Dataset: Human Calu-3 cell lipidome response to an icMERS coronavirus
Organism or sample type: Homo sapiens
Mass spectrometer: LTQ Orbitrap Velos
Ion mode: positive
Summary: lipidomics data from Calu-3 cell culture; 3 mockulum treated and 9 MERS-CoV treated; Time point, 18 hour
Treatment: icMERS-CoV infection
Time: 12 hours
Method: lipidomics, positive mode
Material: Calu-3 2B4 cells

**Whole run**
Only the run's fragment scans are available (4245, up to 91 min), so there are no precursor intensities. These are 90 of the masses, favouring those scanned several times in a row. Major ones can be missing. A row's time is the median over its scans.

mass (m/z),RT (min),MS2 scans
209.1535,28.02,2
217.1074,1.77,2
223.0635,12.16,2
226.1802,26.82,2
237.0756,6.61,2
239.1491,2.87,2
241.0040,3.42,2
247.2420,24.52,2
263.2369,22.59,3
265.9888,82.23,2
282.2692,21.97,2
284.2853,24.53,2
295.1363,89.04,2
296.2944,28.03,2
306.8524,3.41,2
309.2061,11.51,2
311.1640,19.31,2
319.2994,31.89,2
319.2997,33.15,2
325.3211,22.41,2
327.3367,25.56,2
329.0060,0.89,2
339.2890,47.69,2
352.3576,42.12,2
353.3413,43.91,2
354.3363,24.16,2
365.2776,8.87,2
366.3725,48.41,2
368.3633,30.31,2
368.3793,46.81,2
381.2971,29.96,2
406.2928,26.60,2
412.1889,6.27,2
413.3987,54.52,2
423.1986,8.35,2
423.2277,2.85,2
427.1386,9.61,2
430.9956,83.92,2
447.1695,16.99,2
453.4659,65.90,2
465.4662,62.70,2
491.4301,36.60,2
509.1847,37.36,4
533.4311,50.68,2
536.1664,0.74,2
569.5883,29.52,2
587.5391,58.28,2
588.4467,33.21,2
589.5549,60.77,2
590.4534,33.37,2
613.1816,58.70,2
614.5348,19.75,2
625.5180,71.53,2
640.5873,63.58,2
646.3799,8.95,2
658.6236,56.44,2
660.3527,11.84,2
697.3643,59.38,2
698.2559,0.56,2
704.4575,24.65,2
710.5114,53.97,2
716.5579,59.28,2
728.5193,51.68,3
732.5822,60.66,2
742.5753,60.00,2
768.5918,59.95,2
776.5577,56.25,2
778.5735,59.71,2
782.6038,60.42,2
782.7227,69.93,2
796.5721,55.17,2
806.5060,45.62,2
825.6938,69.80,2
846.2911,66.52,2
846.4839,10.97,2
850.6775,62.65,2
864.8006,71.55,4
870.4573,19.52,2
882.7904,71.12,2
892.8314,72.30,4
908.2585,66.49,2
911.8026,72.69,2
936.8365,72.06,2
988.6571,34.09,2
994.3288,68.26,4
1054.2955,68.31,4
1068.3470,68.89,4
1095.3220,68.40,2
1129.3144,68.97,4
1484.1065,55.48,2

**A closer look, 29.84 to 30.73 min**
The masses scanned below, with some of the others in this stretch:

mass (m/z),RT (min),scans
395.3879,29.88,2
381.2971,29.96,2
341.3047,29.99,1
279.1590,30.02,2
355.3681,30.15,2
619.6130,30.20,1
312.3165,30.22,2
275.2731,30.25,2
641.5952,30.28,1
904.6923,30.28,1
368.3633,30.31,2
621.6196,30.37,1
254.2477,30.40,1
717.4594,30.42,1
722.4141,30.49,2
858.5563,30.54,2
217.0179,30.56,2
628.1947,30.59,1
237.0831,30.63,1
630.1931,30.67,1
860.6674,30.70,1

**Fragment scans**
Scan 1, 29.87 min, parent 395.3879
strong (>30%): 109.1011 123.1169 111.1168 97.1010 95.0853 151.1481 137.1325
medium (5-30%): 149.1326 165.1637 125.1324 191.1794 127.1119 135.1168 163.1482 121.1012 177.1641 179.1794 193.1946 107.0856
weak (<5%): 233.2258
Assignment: Likely formula C26H50O2 ([M+H]+, ion C26H51O2+). Estimated probability 0.80.
Annotated peaks: 95.0853 = C7H11+ | 97.1010 = C7H13+ | 107.0856 = C8H11+ | 109.1011 = C8H13+ | 111.1168 = C8H15+ | 121.1012 = C9H13+ | 123.1169 = C9H15+ | 125.1324 = C9H17+ | 127.1119 = C8H15O+ | 135.1168 = C10H15+ | 137.1325 = C10H17+ | 149.1326 = C11H17+ | 151.1481 = C11H19+ | 163.1482 = C12H19+ | 165.1637 = C12H21+ | 177.1641 = C13H21+ | 179.1794 = C13H23+ | 191.1794 = C14H23+ | 193.1946 = C14H25+

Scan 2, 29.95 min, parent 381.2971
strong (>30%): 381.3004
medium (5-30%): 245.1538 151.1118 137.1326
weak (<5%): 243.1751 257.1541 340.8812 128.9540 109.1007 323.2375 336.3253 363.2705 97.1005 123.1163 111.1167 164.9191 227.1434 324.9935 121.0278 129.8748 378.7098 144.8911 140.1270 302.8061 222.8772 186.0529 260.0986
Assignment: By mass alone: 151.1118 C10H15O+, 137.1326 C10H17+, 123.1163 C9H15+, 111.1167 C8H15+, 109.1007 C8H13+, 97.1005 C7H13+. No confident formula. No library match.

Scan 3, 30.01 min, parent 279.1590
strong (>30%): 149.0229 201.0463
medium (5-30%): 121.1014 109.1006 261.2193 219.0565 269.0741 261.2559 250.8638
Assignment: [M+H]+ of C16H22O4; a weak lead is Dibutyl phthalate, CCCCOC(=O)c1ccccc1C(=O)OCCCC or something close to it. Estimated probability 0.53. Class: Benzene and substituted derivatives.
Chance of each structure for C16H22O4 [M+H]+: 0.30 Dibutyl phthalate, CCCCOC(=O)c1ccccc1C(=O)OCCCC | 0.05 Diisobutyl phthalate, CC(C)COC(=O)c1ccccc1C(=O)OCC(C)C | 0.04 Octyl hydrogen phthalate, CCCCCCCCOC(=O)c1ccccc1C(=O)O | 0.61 none of these
Annotated peaks: 109.1006 = C8H13+ | 121.1014 = C9H13+ | 149.0229 = C8H5O3+

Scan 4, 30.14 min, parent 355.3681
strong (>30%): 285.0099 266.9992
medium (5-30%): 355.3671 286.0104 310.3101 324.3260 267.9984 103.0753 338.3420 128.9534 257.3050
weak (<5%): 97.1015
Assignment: Reads as siloxane background ion. Estimated probability 0.95.

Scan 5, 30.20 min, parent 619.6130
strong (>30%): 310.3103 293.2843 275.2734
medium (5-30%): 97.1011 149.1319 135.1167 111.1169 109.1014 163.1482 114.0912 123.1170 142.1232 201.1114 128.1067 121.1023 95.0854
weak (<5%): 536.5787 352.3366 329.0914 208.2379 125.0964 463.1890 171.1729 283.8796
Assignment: Ion formula C40H79N2O2+; adduct and structure open. Estimated probability 0.93.
Annotated peaks: 95.0854 = C7H11+ | 97.1011 = C7H13+ | 109.1014 = C8H13+ | 111.1169 = C8H15+ | 114.0912 = C6H12NO+ | 123.1170 = C9H15+ | 125.0964 = C8H13O+ | 128.1067 = C7H14NO+ | 135.1167 = C10H15+ | 142.1232 = C8H16NO+ | 149.1319 = C11H17+ | 163.1482 = C12H19+ | 275.2734 = C20H35+ | 293.2843 = C20H37O+ | 310.3103 = C20H40NO+ | 536.5787 = C36H74NO+

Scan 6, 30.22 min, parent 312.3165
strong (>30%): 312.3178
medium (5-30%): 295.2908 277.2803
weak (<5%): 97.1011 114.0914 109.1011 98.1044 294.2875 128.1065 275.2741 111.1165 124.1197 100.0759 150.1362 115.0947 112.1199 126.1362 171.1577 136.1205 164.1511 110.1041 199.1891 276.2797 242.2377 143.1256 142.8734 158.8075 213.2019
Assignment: Neutral losses: NH3 to 295.2908, H2O + NH3 to 277.2803. By mass alone: 111.1165 C8H15+, 109.1011 C8H13+, 100.0759 C5H10NO+, 97.1011 C7H13+. No confident formula. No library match.

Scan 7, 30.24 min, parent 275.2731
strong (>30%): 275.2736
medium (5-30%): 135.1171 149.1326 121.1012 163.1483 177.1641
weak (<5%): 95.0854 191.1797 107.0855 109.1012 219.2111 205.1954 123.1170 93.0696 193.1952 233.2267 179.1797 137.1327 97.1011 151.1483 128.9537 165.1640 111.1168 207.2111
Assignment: Ion formula C20H35+; adduct and structure open. Estimated probability 1.00. Class: Unsaturated hydrocarbons.
Annotated peaks: 93.0696 = C7H9+ | 95.0854 = C7H11+ | 97.1011 = C7H13+ | 107.0855 = C8H11+ | 109.1012 = C8H13+ | 111.1168 = C8H15+ | 121.1012 = C9H13+ | 123.1170 = C9H15+ | 135.1171 = C10H15+ | 137.1327 = C10H17+ | 149.1326 = C11H17+ | 151.1483 = C11H19+ | 163.1483 = C12H19+ | 165.1640 = C12H21+ | 177.1641 = C13H21+ | 179.1797 = C13H23+ | 191.1797 = C14H23+ | 193.1952 = C14H25+ | 205.1954 = C15H25+ | 207.2111 = C15H27+ | 219.2111 = C16H27+ | 233.2267 = C17H29+ | 275.2736 = C20H35+ (precursor)

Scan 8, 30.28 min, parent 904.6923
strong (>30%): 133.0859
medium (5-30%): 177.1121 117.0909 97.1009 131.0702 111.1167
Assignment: [M+NH4]+ of C46H94O15; a weak lead is CCCCCCCCCCCCCCCCCCOCCOCCOCCOCCOCCOCCOCCOCCOCCOCCOCCOCCOCCOCCO or something close to it. Estimated probability 0.58.
Annotated peaks: 97.1009 = C7H13+ | 111.1167 = C8H15+ | 117.0909 = C6H13O2+ | 131.0702 = C6H11O3+ | 133.0859 = C6H13O3+ | 177.1121 = C8H17O4+

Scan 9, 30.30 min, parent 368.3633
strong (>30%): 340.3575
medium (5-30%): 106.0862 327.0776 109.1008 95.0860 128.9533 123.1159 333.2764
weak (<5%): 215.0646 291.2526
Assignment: By mass alone: 109.1008 C8H13+, 106.0862 C4H12NO2+, 95.0860 C7H11+. Candidate ion formulas, none certain: C22H46N3O+, score 0.17. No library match.

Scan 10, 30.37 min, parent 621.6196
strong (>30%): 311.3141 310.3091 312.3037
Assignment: Tentative composition C40H79N2O2+. What was isolated is the M+2 isotope of that ion.

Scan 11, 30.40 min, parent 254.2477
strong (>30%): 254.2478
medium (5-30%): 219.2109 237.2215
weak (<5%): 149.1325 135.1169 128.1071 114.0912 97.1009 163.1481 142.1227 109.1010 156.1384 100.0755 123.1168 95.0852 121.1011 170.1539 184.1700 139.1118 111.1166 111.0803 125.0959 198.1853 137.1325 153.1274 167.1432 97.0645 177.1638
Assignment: Likely formula C16H31NO ([M+H]+, ion C16H32NO+). Estimated probability 0.91. Class: Fatty Acyls.
Annotated peaks: 95.0852 = C7H11+ | 97.0645 = C6H9O+ | 97.1009 = C7H13+ | 100.0755 = C5H10NO+ | 109.1010 = C8H13+ | 111.0803 = C7H11O+ | 111.1166 = C8H15+ | 114.0912 = C6H12NO+ | 121.1011 = C9H13+ | 123.1168 = C9H15+ | 125.0959 = C8H13O+ | 128.1071 = C7H14NO+ | 135.1169 = C10H15+ | 137.1325 = C10H17+ | 139.1118 = C9H15O+ | 142.1227 = C8H16NO+ | 153.1274 = C10H17O+ | 156.1384 = C9H18NO+ | 167.1432 = C11H19O+ | 170.1539 = C10H20NO+ | 177.1638 = C13H21+ | 184.1700 = C11H22NO+ | 198.1853 = C12H24NO+ | 219.2109 = C16H27+ | 237.2215 = C16H29O+ | 254.2478 = C16H32NO+ (precursor)

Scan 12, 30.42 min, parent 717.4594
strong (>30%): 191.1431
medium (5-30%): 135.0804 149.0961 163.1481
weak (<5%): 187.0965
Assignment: Likely Antioxidant TH-1790, Cc1cc(C(C)(C)C)c(O)c(C)c1Cn1c(=O)n(Cc2c(C)cc(C(C)(C)C)c(O)c2C)c(=O)n(Cc2c(C)cc(C(C)(C)C)c(O)c2C)c1=O (C42H57N3O6, [M+NH4]+). Estimated probability 0.82.
Chance of each structure for C42H57N3O6 [M+NH4]+: 0.82 Antioxidant TH-1790, Cc1cc(C(C)(C)C)c(O)c(C)c1Cn1c(=O)n(Cc2c(C)cc(C(C)(C)C)c(O)c2C)c(=O)n(Cc2c(C)cc(C(C)(C)C)c(O)c2C)c1=O | 0.18 none of these
Annotated peaks: 135.0804 = C9H11O+ | 149.0961 = C10H13O+ | 163.1481 = C12H19+ | 187.0965 = C9H15O4+ | 191.1431 = C13H19O+ (piece *Cc1c(C)cc(C(C)(C)C)c(O)c1C)

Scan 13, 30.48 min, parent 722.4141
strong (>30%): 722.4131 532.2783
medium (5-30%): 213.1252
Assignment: Comes out with scan 12, and together they fit one molecule, C42H57N3O6, as [M+NH4]+ there and [M+Na]+ here. Tentatively Antioxidant TH-1790, Cc1cc(C(C)(C)C)c(O)c(C)c1Cn1c(=O)n(Cc2c(C)cc(C(C)(C)C)c(O)c2C)c(=O)n(Cc2c(C)cc(C(C)(C)C)c(O)c2C)c1=O (C42H57N3O6, [M+Na]+). Estimated probability 0.57. Class: Benzene and substituted derivatives.
Chance of each structure for C42H57N3O6 [M+Na]+: 0.57 Antioxidant TH-1790, Cc1cc(C(C)(C)C)c(O)c(C)c1Cn1c(=O)n(Cc2c(C)cc(C(C)(C)C)c(O)c2C)c(=O)n(Cc2c(C)cc(C(C)(C)C)c(O)c2C)c1=O | 0.04 CCc1cc(Cn2c(=O)n(Cc3cc(CC)c(O)c(C(C)(C)C)c3)c(=O)n(Cc3cc(CC)c(O)c(C(C)(C)C)c3)c2=O)cc(C(C)(C)C)c1O | 0.04 CC(C)c1cc(Cn2c(=O)n(Cc3cc(C(C)C)c(O)c(C(C)C)c3)c(=O)n(Cc3cc(C(C)C)c(O)c(C(C)C)c3)c2=O)cc(C(C)C)c1O | 0.35 none of these
Annotated peaks: 213.1252 = C13H18NaO+ | 532.2783 = C29H39N3NaO5+ | 722.4131 = C42H57N3NaO6+ (precursor)

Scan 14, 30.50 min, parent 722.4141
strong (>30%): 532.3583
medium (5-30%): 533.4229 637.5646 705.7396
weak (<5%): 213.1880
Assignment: Comes out with scan 12, and the two masses fit one molecule, C42H57N3O6, as [M+NH4]+ there and [M+Na]+ here. Tentatively Antioxidant TH-1790, Cc1cc(C(C)(C)C)c(O)c(C)c1Cn1c(=O)n(Cc2c(C)cc(C(C)(C)C)c(O)c2C)c(=O)n(Cc2c(C)cc(C(C)(C)C)c(O)c2C)c1=O (C42H57N3O6, [M+Na]+). Estimated probability 0.53. Class: Benzene and substituted derivatives. A better scan would help confirm this.
Chance of each structure for C42H57N3O6 [M+Na]+: 0.53 Antioxidant TH-1790, Cc1cc(C(C)(C)C)c(O)c(C)c1Cn1c(=O)n(Cc2c(C)cc(C(C)(C)C)c(O)c2C)c(=O)n(Cc2c(C)cc(C(C)(C)C)c(O)c2C)c1=O | 0.03 CCc1cc(Cn2c(=O)n(Cc3cc(CC)c(O)c(C(C)(C)C)c3)c(=O)n(Cc3cc(CC)c(O)c(C(C)(C)C)c3)c2=O)cc(C(C)(C)C)c1O | 0.03 CC(C)c1cc(Cn2c(=O)n(Cc3cc(C(C)C)c(O)c(C(C)C)c3)c(=O)n(Cc3cc(C(C)C)c(O)c(C(C)C)c3)c2=O)cc(C(C)C)c1O | 0.41 none of these
Annotated peaks: 532.3583 = C38H46NO+ | 533.4229 = C36H55NO2+•

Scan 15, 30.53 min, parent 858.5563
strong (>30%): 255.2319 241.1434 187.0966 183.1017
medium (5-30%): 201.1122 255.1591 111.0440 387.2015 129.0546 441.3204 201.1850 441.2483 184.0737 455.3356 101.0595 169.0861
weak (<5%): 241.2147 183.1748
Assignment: By mass alone: 129.0546 C6H9O3+, 111.0440 C6H7O2+, 101.0595 C5H9O2+. No confident formula. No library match.

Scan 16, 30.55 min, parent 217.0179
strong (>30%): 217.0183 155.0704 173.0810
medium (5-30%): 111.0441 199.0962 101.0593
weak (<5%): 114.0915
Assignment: By mass alone: 111.0441 C6H7O2+. No confident formula. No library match.

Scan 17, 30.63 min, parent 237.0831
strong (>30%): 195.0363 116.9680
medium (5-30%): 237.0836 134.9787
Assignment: Reads as inorganic or metal-containing ion. Estimated probability 0.93.

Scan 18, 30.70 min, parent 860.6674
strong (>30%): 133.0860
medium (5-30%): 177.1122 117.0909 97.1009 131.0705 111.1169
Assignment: [M+NH4]+ of C44H90O14; a weak lead is CCCCCCCCCCCCCCCCCCOCCOCCOCCOCCOCCOCCOCCOCCOCCOCCOCCOCCOCCO or something close to it. Estimated probability 0.54. Class: Organooxygen compounds.
Annotated peaks: 97.1009 = C7H13+ | 111.1169 = C8H15+ | 117.0909 = C6H13O2+ | 131.0705 = C6H11O3+ | 133.0860 = C6H13O3+ | 177.1122 = C8H17O4+

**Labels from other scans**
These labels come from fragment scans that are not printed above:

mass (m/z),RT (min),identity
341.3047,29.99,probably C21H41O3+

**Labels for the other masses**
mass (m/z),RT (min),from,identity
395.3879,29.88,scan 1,probably C26H50O2 [M+H]+
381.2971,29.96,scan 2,unlabelled
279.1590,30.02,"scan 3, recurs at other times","tentatively Dibutyl phthalate or an isomer, C16H22O4 [M+H]+, usually a lab contaminant (perhaps background, or a peak's tail)"
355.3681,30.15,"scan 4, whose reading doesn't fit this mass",unlabelled
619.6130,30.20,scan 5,C40H79N2O2+
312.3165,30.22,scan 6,unlabelled
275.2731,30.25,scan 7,C20H35+
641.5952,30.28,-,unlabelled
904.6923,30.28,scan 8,"tentatively CCCCCCCCCCCCCCCCCCOCCOCCOCCOCCOCCOCCOCCOCCOCCOCCOCCOCCOCCOCCO or an isomer, C46H94O15 [M+NH4]+, usually a lab contaminant"
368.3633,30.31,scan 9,unlabelled
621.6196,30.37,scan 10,perhaps an isotope peak of C40H79N2O2+
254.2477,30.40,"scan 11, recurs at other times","probably C16H31NO [M+H]+ (perhaps background, or a peak's tail)"
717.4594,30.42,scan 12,"likely Antioxidant TH-1790, C42H57N3O6 [M+NH4]+, usually a lab contaminant"
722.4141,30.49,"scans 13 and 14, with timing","probably [M+Na]+ of the molecule that gives 717.4594 (likely Antioxidant TH-1790), usually a lab contaminant"
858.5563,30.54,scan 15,unlabelled
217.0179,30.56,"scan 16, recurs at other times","unlabelled (perhaps background, or a peak's tail)"
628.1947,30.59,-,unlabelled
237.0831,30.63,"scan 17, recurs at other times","probably an inorganic or metal-containing ion (perhaps background, or a peak's tail)"
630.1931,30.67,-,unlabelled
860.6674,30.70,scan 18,"tentatively CCCCCCCCCCCCCCCCCCOCCOCCOCCOCCOCCOCCOCCOCCOCCOCCOCCOCCOCCO or an isomer, C44H90O14 [M+NH4]+, usually a lab contaminant"

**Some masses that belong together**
- At 30.42 min, 2 masses probably come from one molecule, likely Antioxidant TH-1790 (C42H57N3O6), usually a lab contaminant: 717.4594 [M+NH4]+ and 722.4141 [M+Na]+.